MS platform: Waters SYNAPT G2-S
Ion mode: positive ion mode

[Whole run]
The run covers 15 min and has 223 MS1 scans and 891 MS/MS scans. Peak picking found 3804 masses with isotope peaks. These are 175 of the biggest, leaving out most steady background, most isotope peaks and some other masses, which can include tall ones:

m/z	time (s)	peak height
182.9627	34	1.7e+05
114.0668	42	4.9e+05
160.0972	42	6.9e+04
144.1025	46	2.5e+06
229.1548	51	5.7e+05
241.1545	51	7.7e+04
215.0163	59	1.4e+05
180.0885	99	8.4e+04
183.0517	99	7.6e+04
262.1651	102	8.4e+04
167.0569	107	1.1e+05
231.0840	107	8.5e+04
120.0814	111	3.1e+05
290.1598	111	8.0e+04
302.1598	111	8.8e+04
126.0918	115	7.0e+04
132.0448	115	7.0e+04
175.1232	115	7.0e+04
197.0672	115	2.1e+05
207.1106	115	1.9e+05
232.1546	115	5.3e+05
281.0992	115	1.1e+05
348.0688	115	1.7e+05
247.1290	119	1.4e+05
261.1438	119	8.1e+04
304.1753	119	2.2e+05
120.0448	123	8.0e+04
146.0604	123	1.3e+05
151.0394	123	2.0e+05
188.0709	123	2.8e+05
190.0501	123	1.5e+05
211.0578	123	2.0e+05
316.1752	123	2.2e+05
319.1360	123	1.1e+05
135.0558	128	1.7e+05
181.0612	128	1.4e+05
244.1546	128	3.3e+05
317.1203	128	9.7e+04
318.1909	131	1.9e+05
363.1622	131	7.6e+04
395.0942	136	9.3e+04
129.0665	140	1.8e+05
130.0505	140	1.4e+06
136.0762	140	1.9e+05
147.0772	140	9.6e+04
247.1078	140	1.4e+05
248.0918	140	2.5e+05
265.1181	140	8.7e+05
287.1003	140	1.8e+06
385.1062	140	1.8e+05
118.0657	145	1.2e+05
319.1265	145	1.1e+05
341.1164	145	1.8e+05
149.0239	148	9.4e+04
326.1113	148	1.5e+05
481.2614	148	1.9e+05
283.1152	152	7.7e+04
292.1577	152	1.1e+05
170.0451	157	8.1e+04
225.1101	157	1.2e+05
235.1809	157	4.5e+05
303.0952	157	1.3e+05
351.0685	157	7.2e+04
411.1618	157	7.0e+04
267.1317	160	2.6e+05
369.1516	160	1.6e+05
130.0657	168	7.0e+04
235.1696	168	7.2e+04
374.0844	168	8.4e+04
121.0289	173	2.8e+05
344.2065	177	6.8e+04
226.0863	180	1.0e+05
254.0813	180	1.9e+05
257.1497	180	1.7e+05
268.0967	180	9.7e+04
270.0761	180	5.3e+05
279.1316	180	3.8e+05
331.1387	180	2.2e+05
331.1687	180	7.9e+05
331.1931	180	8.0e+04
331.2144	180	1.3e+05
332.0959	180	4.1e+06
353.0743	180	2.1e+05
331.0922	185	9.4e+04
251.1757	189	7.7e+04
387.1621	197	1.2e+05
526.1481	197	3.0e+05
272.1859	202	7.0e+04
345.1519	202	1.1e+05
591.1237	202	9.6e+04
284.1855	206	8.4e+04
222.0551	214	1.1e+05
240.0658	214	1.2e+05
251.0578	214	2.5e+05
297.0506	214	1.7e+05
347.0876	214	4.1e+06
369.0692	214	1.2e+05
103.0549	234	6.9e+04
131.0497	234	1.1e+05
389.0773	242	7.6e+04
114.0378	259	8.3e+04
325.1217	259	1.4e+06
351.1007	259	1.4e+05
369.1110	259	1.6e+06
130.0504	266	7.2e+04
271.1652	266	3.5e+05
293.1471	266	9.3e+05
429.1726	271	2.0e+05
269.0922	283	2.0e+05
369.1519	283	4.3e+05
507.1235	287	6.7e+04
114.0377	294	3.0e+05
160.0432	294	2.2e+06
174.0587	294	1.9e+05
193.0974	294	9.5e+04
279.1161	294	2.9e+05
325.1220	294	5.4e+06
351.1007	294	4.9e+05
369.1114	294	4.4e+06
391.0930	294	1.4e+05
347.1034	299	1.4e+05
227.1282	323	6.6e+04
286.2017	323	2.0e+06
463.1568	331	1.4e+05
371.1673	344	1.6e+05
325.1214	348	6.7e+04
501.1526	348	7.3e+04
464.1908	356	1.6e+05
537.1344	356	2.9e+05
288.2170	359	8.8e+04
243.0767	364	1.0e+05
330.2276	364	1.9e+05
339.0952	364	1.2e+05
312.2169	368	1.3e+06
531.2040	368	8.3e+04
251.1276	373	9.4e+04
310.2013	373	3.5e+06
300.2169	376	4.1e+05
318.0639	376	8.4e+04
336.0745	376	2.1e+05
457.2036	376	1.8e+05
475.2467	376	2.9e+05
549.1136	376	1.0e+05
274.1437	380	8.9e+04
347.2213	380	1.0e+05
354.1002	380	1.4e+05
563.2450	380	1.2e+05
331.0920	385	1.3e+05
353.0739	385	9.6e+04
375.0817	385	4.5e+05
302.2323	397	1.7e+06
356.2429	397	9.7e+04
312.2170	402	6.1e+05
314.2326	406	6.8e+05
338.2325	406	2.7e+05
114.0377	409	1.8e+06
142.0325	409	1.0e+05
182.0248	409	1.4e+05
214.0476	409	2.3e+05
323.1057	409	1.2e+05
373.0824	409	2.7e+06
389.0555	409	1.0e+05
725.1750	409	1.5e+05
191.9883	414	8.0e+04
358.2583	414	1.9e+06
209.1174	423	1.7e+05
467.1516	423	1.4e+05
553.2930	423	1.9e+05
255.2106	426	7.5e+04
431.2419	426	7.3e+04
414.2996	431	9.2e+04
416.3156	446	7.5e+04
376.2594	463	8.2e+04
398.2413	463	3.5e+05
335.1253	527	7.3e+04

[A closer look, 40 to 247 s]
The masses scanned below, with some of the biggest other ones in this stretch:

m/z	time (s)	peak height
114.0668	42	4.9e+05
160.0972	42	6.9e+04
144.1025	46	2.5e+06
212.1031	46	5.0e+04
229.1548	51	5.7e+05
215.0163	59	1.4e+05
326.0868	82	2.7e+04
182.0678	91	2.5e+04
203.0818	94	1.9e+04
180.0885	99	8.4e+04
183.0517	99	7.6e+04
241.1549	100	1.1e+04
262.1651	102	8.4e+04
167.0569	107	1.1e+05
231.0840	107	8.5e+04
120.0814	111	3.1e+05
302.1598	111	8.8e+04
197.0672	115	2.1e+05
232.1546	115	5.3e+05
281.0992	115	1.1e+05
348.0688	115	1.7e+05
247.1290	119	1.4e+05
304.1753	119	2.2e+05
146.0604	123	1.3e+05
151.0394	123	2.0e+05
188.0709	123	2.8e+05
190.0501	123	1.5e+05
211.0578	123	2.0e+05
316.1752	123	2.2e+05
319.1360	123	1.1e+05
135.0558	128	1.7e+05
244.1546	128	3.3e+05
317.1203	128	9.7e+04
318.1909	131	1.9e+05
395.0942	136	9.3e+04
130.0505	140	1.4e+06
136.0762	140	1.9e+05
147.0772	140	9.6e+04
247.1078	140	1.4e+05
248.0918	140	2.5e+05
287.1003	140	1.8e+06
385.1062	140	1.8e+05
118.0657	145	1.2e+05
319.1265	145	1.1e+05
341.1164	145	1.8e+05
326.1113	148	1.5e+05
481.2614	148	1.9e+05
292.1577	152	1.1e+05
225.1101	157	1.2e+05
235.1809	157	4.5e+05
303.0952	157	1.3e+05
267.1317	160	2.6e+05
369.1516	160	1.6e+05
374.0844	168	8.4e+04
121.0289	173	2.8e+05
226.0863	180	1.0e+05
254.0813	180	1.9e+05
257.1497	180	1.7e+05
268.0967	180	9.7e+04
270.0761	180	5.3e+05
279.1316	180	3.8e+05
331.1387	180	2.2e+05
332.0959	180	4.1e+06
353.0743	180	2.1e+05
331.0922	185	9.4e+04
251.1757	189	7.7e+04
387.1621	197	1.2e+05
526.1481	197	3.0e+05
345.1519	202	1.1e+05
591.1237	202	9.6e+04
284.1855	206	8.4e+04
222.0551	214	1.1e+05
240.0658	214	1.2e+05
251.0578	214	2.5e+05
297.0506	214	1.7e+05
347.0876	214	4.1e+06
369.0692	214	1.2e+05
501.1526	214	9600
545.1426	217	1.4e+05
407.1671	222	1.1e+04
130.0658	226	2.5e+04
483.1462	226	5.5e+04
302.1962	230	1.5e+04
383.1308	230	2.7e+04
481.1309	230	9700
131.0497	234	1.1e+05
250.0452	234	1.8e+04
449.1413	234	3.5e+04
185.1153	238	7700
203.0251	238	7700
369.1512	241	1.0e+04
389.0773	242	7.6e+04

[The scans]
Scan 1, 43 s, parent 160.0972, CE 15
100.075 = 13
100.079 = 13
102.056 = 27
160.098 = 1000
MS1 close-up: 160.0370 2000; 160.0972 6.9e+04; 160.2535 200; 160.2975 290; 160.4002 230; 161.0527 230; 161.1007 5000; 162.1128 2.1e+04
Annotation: Ion formula C7H14NO3+; adduct and structure open. Confidence 1.00.
Candidates for C7H13NO3 [M+H]+, with the chance of each: C2:0 N-Acyl 5-aminovaleric acid, CC(=O)NCCCCC(=O)O 20%; other 80%
Fragment ions: 160.098 C7H14NO3+ precursor; 102.056 C4H8NO2+ (C3H6O lost); 100.075 C5H10NO+ (C2H4O2 lost)

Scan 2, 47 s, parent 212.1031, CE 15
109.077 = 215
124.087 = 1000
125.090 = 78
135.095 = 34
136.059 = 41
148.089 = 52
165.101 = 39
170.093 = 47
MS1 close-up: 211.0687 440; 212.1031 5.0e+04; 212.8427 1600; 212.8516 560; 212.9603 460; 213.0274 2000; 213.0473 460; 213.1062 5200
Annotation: Likely formula C9H13N3O3 ([M+H]+, ion C9H14N3O3+). Confidence 0.96. Class: Carboxylic acids and derivatives.
Candidates for C9H13N3O3 [M+H]+, with the chance of each: N-Acetyl-1-methyl-histidine, CC(=O)NC(Cc1cn(C)cn1)C(=O)O 31%; other 69%
Fragment ions: 170.093 C7H12N3O2+ (C2H2O lost); 124.087 C6H10N3+ (C3H4O3 lost); 109.077 C6H9N2+

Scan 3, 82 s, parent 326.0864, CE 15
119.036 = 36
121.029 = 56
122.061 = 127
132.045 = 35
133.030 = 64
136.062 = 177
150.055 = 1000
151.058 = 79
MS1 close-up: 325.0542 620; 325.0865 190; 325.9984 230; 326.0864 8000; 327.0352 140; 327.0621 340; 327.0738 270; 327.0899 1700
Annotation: Likely formula C14H15NO8 ([M+H]+, ion C14H16NO8+). Confidence 0.91. Class: Organooxygen compounds.
Fragment ions: 150.055 C8H8NO2+; 136.062 C4H10NO4+; 133.030 C8H5O2+; 122.061 C7H8NO+; 121.029 C7H5O2+

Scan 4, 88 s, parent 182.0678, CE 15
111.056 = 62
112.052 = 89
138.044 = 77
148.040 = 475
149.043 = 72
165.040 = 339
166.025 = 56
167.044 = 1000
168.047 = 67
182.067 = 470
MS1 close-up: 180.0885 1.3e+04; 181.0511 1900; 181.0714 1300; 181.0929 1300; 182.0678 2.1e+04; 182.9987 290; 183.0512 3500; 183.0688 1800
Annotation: Likely formula C6H7N5O2 ([M+H]+, ion C6H8N5O2+). Confidence 0.94.
Candidates for C6H7N5O2 [M+H]+, with the chance of each: 2-amino-8-methoxy-1,7-dihydropurin-6-one, COc1nc2nc(N)[nH]c(=O)c2[nH]1 7%; 2-imino-7-methyl-3H-purine-6,8-diol, Cn1c(=O)[nH]c2[nH]c(N)nc(=O)c21 3%; other 90%
Fragment ions: 182.067 C6H8N5O2+ precursor; 165.040 C6H5N4O2+ (NH3 lost); 112.052 C4H6N3O+ (C2H2N2O lost); 111.056 C5H7N2O+ (CHN3O lost)

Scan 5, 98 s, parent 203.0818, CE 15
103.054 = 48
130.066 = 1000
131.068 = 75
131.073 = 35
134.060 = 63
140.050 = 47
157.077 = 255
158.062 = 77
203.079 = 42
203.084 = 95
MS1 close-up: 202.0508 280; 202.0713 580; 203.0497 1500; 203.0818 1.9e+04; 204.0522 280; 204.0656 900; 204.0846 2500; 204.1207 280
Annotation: Likely formula C11H10N2O2 ([M+H]+, ion C11H11N2O2+). Confidence 0.86.
Candidates for C11H10N2O2 [M+H]+, with the chance of each: Imino-tryptophan, N=C(Cc1c[nH]c2ccccc12)C(=O)O 9%; 2-(1H-1,4-benzodiazepin-3-yl)acetic acid, O=C(O)CC1=CNc2ccccc2C=N1 3%; other 88%
Fragment ions: 203.079 C11H11N2O2+ precursor; 157.077 C10H9N2+ (CH2O2 lost); 140.050 C10H6N+ (CH5NO2 lost); 134.060 C8H8NO+ (C3H3NO lost); 130.066 C9H8N+ (C2H3NO2 lost); 103.054 C8H7+

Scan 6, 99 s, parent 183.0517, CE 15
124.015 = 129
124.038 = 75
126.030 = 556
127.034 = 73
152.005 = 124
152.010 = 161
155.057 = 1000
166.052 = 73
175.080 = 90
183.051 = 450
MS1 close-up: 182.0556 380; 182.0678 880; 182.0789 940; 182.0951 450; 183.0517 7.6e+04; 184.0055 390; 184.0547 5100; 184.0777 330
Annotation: Likely formula C6H6N4O3 ([M+H]+, ion C6H7N4O3+). Confidence 0.94. Class: Imidazopyrimidines.
Candidates for C6H6N4O3 [M+H]+, with the chance of each: 1-methyluric acid, Cn1c(=O)[nH]c2[nH]c(=O)[nH]c2c1=O 35%; 3-methyl-4,9-dihydropurine-2,6,8-trione, CN1C(=O)NC(=O)C2=NC(=O)NC21 28%; CN1C(=O)NC(=N)C(=NC=O)C1=O 17%; 2-methoxy-7,9-dihydro-1H-purine-6,8-dione, COc1nc2[nH]c(=O)[nH]c2c(=O)[nH]1 8%; other 12%
Fragment ions: 183.051 C6H7N4O3+ precursor; 155.057 C5H7N4O2+ (CO lost); 126.030 C4H4N3O2+ (C2H3NO lost); 124.015 C4H2N3O2+ (C2H5NO lost)

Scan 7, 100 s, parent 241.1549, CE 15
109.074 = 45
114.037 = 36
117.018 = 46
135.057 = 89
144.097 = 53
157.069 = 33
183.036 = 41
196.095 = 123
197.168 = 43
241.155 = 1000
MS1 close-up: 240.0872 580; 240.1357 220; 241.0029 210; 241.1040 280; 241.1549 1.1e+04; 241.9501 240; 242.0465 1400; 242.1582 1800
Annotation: Tentative composition C12H21N2O3+. This spectrum alone may not be enough to confirm it.

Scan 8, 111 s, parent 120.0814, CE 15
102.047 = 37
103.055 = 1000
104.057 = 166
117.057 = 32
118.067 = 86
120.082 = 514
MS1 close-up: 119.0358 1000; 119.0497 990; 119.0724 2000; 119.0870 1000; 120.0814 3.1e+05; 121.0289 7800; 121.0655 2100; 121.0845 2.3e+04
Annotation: Ion formula C8H10N+; adduct and structure open. Confidence 1.00.
Fragment ions: 120.082 C8H10N+ precursor; 103.055 C8H7+ (NH3 lost)

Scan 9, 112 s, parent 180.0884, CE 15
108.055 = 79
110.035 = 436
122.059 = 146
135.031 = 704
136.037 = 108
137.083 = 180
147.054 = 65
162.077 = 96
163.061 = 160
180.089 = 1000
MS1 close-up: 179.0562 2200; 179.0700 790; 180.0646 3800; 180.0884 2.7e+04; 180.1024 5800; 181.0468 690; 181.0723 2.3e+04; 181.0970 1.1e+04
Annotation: Likely formula C7H9N5O ([M+H]+, ion C7H10N5O+). Confidence 0.97. Class: Imidazopyrimidines.
Candidates for C7H9N5O [M+H]+, with the chance of each: CN(C)c1nc2nc[nH]c2c(=O)[nH]1 32%; other 68%
Fragment ions: 180.089 C7H10N5O+ precursor; 163.061 C7H7N4O+ (NH3 lost); 162.077 C7H8N5+ (H2O lost); 137.083 C6H9N4+ (HNCO lost); 135.031 C5H3N4O+ (C2H7N lost); 110.035 C4H4N3O+ (C3H6N2 lost); 108.055 C5H6N3+ (C2H4N2O lost)

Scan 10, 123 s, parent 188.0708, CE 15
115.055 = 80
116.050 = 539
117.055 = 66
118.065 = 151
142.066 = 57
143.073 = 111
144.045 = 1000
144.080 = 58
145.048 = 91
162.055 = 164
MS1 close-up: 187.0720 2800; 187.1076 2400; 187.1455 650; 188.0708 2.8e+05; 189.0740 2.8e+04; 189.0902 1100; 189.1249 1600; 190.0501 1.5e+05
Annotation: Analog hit: Methyl indole-3-carboxylate | COC(=O)c1c[nH]c2ccccc12 | [M+H]+ | delta +12.0000 | +C. So [M+H]+ of C11H9NO2. Treat the relationship as a lead only.
Fragment ions: 162.055 C9H8NO2+ (C2H2 lost); 144.080 C10H10N+ (CO2 lost); 144.045 C9H6NO+ (C2H4O lost); 118.065 C8H8N+ (C3H2O2 lost); 116.050 C8H6N+ (C3H4O2 lost)

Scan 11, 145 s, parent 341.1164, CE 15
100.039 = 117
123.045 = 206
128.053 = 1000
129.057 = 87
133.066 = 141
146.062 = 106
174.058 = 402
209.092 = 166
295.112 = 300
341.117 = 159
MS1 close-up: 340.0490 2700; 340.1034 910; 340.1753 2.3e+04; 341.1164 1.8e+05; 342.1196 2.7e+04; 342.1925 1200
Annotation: Tentative composition C15H21N2O5S+. Confidence 0.69.
Candidates for C15H20N2O5S [M+H]+, with the chance of each: CC1(C)SC(CNC(=O)COc2cccc(O)c2)NC1C(=O)O (in silico) 10%; CC1(C)SC(CNC(=O)COc2ccccc2O)NC1C(=O)O (in silico) 7%; other 83%
Fragment ions: 341.117 C15H21N2O5S+ precursor; 295.112 C14H19N2O3S+ (CH2O2 lost); 209.092 C10H13N2O3+; 174.058 C7H12NO2S+; 146.062 C6H12NOS+; 133.066 C9H9O+; 128.053 C6H10NS+; 123.045 C7H7O2+; 100.039 C4H6NO2+

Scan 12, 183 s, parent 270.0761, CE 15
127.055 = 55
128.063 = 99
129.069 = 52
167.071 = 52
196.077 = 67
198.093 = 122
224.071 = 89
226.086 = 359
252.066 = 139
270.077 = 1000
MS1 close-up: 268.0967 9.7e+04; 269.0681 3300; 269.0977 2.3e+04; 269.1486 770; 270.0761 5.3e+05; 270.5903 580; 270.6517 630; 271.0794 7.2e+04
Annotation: Likely formula C15H11NO4 ([M+H]+, ion C15H12NO4+). Confidence 0.94.
Candidates for C15H11NO4 [M+H]+, with the chance of each: 2,4-dimethyl-5-oxochromeno[3,4-c]pyridine-1-carboxylic acid, Cc1nc(C)c2c(=O)oc3ccccc3c2c1C(=O)O 21%; other 79%
Fragment ions: 270.077 C15H12NO4+ precursor; 252.066 C15H10NO3+ (H2O lost); 226.086 C14H12NO2+ (CO2 lost); 224.071 C14H10NO2+ (CH2O2 lost); 198.093 C13H12NO+ (C2O3 lost); 196.077 C13H10NO+ (C2H2O3 lost); 129.069 C10H9+; 127.055 C10H7+

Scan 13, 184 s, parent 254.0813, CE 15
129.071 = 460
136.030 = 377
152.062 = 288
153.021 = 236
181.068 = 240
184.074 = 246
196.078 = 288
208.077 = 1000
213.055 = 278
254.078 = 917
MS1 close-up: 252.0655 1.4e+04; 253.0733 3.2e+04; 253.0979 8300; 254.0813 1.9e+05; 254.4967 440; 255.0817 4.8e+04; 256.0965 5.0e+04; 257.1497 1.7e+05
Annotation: Tentative composition C15H12NO3+.

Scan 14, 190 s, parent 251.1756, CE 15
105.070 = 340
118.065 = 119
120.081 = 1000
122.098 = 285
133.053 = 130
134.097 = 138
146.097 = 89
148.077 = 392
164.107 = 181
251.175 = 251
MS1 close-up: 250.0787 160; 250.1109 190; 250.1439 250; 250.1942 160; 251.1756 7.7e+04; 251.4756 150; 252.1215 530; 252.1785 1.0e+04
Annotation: Formula C14H22N2O2, ion [M+H]+. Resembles Lidocaine-N-Oxide (CC[N+]([O-])(CC)CC(=O)Nc1c(C)cccc1C) but not peak for peak; possibly an isomer. (Organic acids and derivatives > Carboxylic acids and derivatives).
Fragment ions: 251.175 C14H23N2O2+ precursor; 164.107 C10H14NO+ (C4H9NO lost); 148.077 C9H10NO+; 146.097 C10H12N+; 134.097 C9H12N+; 122.098 C8H12N+; 120.081 C8H10N+; 118.065 C8H8N+

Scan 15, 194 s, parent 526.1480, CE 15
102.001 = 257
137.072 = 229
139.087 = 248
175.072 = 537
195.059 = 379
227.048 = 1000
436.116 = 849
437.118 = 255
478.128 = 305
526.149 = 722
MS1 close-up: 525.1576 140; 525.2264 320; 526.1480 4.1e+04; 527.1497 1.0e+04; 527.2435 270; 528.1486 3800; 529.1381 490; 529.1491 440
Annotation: Candidate ion formulas, none certain: C22H28N3O10S+ 0.33.

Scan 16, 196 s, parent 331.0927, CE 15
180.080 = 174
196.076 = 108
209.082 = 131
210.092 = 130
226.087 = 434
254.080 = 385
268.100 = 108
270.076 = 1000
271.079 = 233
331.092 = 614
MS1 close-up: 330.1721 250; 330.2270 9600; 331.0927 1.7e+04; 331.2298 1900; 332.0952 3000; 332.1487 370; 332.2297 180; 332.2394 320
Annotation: Tentatively COC(=O)c1c(C)nc(C)c(C(=O)O)c1-c1ccccc1[N+](=O)[O-] or a related isomer (C16H14N2O6, [M+H]+). Confidence 0.52.
Candidates for C16H14N2O6 [M+H]+, with the chance of each: COC(=O)c1c(C)nc(C)c(C(=O)O)c1-c1ccccc1[N+](=O)[O-] 40%; other 60%
Fragment ions: 331.092 C16H15N2O6+ precursor; 270.076 C15H12NO4+ (CH3NO2 lost); 254.080 C15H12NO3+ (CH3NO3 lost); 226.087 C14H12NO2+; 210.092 C14H12NO+; 196.076 C13H10NO+; 180.080 C13H10N+

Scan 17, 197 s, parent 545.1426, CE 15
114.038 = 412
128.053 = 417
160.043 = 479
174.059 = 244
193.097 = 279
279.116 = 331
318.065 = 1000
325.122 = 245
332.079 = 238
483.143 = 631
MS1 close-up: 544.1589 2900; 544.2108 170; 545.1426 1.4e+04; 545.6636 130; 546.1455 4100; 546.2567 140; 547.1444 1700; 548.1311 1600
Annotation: Candidate ion formulas, none certain: C22H29N2O12S+ 0.14.

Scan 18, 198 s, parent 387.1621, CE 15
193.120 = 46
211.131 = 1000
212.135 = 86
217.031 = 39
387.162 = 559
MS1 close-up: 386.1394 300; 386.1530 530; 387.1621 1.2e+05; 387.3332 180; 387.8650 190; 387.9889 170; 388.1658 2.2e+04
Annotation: Likely formula C16H28O9 ([M+Na]+, ion C16H28NaO9+). Confidence 0.98.
Fragment ions: 387.162 C16H28NaO9+ precursor; 211.131 C10H20NaO3+; 193.120 C10H18NaO2+

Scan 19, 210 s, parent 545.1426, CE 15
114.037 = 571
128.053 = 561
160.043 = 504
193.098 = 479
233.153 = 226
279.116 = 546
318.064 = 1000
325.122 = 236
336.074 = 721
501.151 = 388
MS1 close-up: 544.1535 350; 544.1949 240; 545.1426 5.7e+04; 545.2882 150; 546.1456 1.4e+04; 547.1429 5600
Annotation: Candidate ion formulas, none certain: C22H29N2O12S+ 0.17. Neutral losses: CO2 to 501.151.

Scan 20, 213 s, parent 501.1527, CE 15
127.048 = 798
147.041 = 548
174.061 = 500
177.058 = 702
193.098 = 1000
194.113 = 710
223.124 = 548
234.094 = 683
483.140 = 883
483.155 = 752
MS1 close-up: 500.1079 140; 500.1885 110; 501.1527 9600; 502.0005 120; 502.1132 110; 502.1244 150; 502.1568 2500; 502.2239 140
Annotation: Neutral losses: H2O to 483.140.

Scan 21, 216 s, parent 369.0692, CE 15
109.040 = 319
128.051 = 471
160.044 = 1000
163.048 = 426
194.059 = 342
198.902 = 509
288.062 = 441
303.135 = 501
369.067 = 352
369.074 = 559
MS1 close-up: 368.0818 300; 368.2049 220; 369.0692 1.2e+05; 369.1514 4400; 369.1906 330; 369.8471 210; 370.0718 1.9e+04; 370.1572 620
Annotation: Low-mass fragments fit 128.051 C9H6N+.

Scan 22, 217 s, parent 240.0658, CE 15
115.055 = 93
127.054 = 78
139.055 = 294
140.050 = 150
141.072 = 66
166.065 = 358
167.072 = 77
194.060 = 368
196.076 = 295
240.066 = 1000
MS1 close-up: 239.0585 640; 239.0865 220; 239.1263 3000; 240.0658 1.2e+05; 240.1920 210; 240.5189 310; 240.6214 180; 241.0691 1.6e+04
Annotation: Ion formula C14H10NO3+; adduct and structure open. Confidence 0.99.
Fragment ions: 240.066 C14H10NO3+ precursor; 196.076 C13H10NO+ (CO2 lost); 194.060 C13H8NO+ (CH2O2 lost); 166.065 C12H8N+ (C2H2O3 lost); 140.050 C10H6N+; 139.055 C11H7+; 127.054 C10H7+; 115.055 C9H7+

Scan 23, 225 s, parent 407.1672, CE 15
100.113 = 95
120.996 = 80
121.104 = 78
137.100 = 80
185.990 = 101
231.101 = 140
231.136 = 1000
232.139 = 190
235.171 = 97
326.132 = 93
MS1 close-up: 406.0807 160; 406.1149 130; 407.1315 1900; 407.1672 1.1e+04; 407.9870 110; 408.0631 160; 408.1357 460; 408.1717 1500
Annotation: Tentative composition C19H28NaO8+. This spectrum alone may not be enough to confirm it. Confidence 0.71.
Fragment ions: 235.171 C15H23O2+; 231.136 C13H20NaO2+

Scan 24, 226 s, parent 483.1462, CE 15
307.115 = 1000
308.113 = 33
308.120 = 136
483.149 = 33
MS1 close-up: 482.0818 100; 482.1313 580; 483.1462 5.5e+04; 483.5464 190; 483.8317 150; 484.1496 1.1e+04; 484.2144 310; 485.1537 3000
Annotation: Tentative composition C20H28NaO12+. Confidence 0.76.
Fragment ions: 483.149 C20H28NaO12+ precursor; 307.115 C14H20NaO6+

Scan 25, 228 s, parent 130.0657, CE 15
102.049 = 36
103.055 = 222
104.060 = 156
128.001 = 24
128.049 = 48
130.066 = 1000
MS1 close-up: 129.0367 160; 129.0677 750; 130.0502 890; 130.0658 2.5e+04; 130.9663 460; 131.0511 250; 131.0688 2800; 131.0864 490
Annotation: Ion formula C9H8N+; adduct and structure open. This scan alone may not settle the call.

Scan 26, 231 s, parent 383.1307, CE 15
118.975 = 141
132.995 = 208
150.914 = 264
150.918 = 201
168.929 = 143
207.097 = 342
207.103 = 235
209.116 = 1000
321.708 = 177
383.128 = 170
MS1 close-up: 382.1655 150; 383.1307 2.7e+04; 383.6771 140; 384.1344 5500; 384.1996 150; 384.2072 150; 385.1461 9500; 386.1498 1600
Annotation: Tentative composition C16H24NaO9+. This scan alone may not settle the call. Much of the strong signal is not assigned to this ion.

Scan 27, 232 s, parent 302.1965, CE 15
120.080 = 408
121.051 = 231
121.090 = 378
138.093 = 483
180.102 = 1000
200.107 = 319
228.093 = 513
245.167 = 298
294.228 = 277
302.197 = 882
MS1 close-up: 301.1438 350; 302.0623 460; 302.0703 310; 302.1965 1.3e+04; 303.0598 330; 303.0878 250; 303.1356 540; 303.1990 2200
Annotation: Tentative composition C15H28NO5+. This ion alone may not settle the call. Much of the strong signal is not assigned to this ion.

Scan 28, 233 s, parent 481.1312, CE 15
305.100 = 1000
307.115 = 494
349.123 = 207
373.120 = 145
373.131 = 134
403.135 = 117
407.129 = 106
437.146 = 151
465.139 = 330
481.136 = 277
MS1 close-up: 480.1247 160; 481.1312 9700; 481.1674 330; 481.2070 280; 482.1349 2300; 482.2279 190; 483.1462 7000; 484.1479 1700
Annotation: Neutral losses: C2H2O3 to 407.129, C6H8O6 to 305.100.

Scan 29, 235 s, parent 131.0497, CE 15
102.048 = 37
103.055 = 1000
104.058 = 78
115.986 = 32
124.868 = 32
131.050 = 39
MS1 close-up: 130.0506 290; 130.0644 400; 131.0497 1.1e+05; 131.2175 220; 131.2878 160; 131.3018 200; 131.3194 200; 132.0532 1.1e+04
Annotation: Ion formula C9H7O+; adduct and structure open. This scan alone may not settle the call. Confidence 0.95.
Fragment ions: 131.050 C9H7O+ precursor; 103.055 C8H7+ (CO lost)

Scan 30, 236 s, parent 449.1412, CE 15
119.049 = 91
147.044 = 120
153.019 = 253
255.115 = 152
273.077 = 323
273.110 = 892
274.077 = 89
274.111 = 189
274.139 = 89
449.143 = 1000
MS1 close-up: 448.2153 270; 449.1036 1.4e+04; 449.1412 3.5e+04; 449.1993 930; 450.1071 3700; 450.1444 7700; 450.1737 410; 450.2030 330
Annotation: Likely formula C20H26O10 ([M+Na]+, ion C20H26NaO10+). This scan alone may not settle the call. Confidence 0.74.
Fragment ions: 449.143 C20H26NaO10+ precursor; 273.110 C14H18NaO4+; 273.077 C15H13O5+; 153.019 C7H5O4+; 147.044 C9H7O2+; 119.049 C8H7O+

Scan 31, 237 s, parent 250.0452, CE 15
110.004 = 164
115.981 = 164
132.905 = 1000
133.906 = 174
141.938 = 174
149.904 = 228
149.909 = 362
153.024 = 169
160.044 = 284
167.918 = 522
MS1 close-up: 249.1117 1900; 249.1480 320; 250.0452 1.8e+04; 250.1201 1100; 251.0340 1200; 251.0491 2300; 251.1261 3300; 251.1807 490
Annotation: Not annotated.

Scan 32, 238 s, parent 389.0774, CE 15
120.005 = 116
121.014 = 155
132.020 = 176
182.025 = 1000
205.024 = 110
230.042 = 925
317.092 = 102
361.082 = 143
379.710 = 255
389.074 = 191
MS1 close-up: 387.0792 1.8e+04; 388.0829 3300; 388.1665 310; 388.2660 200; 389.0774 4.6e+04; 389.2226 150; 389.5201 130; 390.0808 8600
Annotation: Tentative composition C16H18N2NaO6S+. Confidence 0.82.
Candidates for C16H18N2O6S [M+Na]+, with the chance of each: 4-Hydroxypenicillin V, CC1(C)SC2C(NC(=O)COc3ccc(O)cc3)C(=O)N2C1C(=O)O 29%; CC1(C)SC2C(NC(=O)COc3ccccc3O)C(=O)N2C1C(=O)O (in silico) 6%; other 65%
Fragment ions: 389.074 C16H18N2NaO6S+ precursor; 361.082 C15H18N2NaO5S+ (CO lost); 317.092 C14H18N2NaO3S+ (C2O3 lost); 230.042 C10H9NNaO4+; 121.014 C3H5O5+; 120.005 C4H3NNaO2+

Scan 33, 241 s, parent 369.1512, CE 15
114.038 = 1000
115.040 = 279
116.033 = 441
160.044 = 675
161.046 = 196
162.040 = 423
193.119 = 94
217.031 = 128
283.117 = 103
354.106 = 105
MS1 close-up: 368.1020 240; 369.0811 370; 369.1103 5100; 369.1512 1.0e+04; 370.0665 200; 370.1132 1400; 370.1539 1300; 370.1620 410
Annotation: Tentative composition C16H26NaO8+. This scan alone may not settle the call. Much of the strong signal is not assigned to this ion.

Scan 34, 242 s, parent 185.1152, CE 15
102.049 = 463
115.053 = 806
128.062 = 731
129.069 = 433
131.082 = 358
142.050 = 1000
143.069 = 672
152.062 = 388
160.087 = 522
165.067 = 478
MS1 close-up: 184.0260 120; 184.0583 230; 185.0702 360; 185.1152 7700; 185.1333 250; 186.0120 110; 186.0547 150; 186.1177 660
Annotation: Neutral losses: C3H6 to 143.069.

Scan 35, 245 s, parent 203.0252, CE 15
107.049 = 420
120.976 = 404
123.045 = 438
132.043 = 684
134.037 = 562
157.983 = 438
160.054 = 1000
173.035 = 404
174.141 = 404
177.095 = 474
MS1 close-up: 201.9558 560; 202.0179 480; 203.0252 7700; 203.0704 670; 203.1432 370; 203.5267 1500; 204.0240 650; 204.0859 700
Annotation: Low-mass fragments fit 123.045 C7H7O2+.

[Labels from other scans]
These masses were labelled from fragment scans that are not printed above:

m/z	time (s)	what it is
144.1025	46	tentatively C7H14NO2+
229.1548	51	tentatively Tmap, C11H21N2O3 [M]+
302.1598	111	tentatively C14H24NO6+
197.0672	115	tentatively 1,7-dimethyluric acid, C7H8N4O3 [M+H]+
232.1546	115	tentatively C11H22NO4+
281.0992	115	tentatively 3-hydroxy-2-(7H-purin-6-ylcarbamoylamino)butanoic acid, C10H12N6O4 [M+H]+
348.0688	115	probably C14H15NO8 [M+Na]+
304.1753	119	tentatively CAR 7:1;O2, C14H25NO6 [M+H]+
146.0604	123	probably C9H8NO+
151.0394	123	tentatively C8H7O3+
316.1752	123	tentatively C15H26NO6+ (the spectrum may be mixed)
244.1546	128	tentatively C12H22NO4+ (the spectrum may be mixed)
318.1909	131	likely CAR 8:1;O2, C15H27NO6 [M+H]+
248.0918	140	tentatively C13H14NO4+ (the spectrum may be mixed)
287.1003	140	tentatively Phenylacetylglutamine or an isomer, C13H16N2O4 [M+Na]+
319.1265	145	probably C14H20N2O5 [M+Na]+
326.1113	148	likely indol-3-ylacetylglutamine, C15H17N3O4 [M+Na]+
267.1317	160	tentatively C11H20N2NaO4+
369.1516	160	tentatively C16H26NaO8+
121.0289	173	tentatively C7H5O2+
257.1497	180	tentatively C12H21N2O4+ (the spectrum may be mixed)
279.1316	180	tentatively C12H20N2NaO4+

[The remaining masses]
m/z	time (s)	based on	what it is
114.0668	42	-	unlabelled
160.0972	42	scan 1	C7H14NO3+
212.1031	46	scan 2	probably C9H13N3O3 [M+H]+
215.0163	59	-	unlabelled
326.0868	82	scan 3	probably C14H15NO8 [M+H]+
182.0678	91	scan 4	probably C6H7N5O2 [M+H]+
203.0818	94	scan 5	probably C11H10N2O2 [M+H]+
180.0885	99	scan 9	probably C7H9N5O [M+H]+
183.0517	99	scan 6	probably C6H6N4O3 [M+H]+
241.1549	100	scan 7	tentatively C12H21N2O3+
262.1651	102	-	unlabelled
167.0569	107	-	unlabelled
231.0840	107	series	likely an ethoxylated polymer, one of a series with steps of C2H4O
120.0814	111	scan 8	C8H10N+
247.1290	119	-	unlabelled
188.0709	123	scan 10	probably C11H9NO2 [M+H]+
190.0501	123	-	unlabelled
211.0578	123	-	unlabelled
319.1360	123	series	likely an ethoxylated polymer, one of a series with steps of C2H4O
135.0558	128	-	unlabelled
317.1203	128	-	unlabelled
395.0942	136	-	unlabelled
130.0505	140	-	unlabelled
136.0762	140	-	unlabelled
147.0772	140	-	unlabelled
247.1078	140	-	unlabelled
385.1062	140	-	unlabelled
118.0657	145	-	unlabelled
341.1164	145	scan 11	tentatively C15H21N2O5S+
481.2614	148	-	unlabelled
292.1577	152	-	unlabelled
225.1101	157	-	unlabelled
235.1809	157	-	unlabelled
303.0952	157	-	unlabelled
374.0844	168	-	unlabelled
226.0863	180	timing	probably an in-source fragment of the molecule that gives 331.0922 (C16H14N2O6)
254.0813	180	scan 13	tentatively C15H12NO3+
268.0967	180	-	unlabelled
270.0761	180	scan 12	probably C15H11NO4 [M+H]+
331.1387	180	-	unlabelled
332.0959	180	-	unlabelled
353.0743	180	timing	probably [M+Na]+ of the molecule that gives 331.0922 (C16H14N2O6)
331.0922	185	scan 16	tentatively COC(=O)c1c(C)nc(C)c(C(=O)O)c1-c1ccccc1[N+](=O)[O-] or an isomer, C16H14N2O6 [M+H]+
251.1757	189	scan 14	tentatively Lidocaine-N-Oxide or an isomer, C14H22N2O2 [M+H]+
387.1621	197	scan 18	probably C16H28O9 [M+Na]+
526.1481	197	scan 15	unlabelled
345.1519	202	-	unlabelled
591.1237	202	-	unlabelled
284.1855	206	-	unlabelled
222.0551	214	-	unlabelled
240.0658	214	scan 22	C14H10NO3+
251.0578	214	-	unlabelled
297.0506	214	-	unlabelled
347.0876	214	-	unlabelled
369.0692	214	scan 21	unlabelled
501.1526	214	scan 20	unlabelled
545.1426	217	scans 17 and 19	unlabelled
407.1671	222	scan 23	tentatively C19H28NaO8+
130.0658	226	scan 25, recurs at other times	probably C9H8N+ (perhaps background, or a peak's tail)
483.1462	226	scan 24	tentatively C20H28NaO12+
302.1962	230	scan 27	tentatively C15H28NO5+ (the spectrum may be mixed)
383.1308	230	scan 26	tentatively C16H24NaO9+ (the spectrum may be mixed)
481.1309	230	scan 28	unlabelled
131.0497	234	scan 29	probably C9H7O+
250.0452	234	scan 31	unlabelled
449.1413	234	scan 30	probably C20H26O10 [M+Na]+
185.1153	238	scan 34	unlabelled
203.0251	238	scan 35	unlabelled
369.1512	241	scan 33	tentatively C16H26NaO8+ (the spectrum may be mixed)
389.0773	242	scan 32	tentatively C16H18N2NaO6S+

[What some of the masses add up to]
- At 185 s, 3 masses probably come from one molecule, tentatively COC(=O)c1c(C)nc(C)c(C(=O)O)c1-c1ccccc1[N+](=O)[O-] or an isomer (C16H14N2O6): 331.0922 [M+H]+, 353.0743 [M+Na]+ and 226.0863 fragment.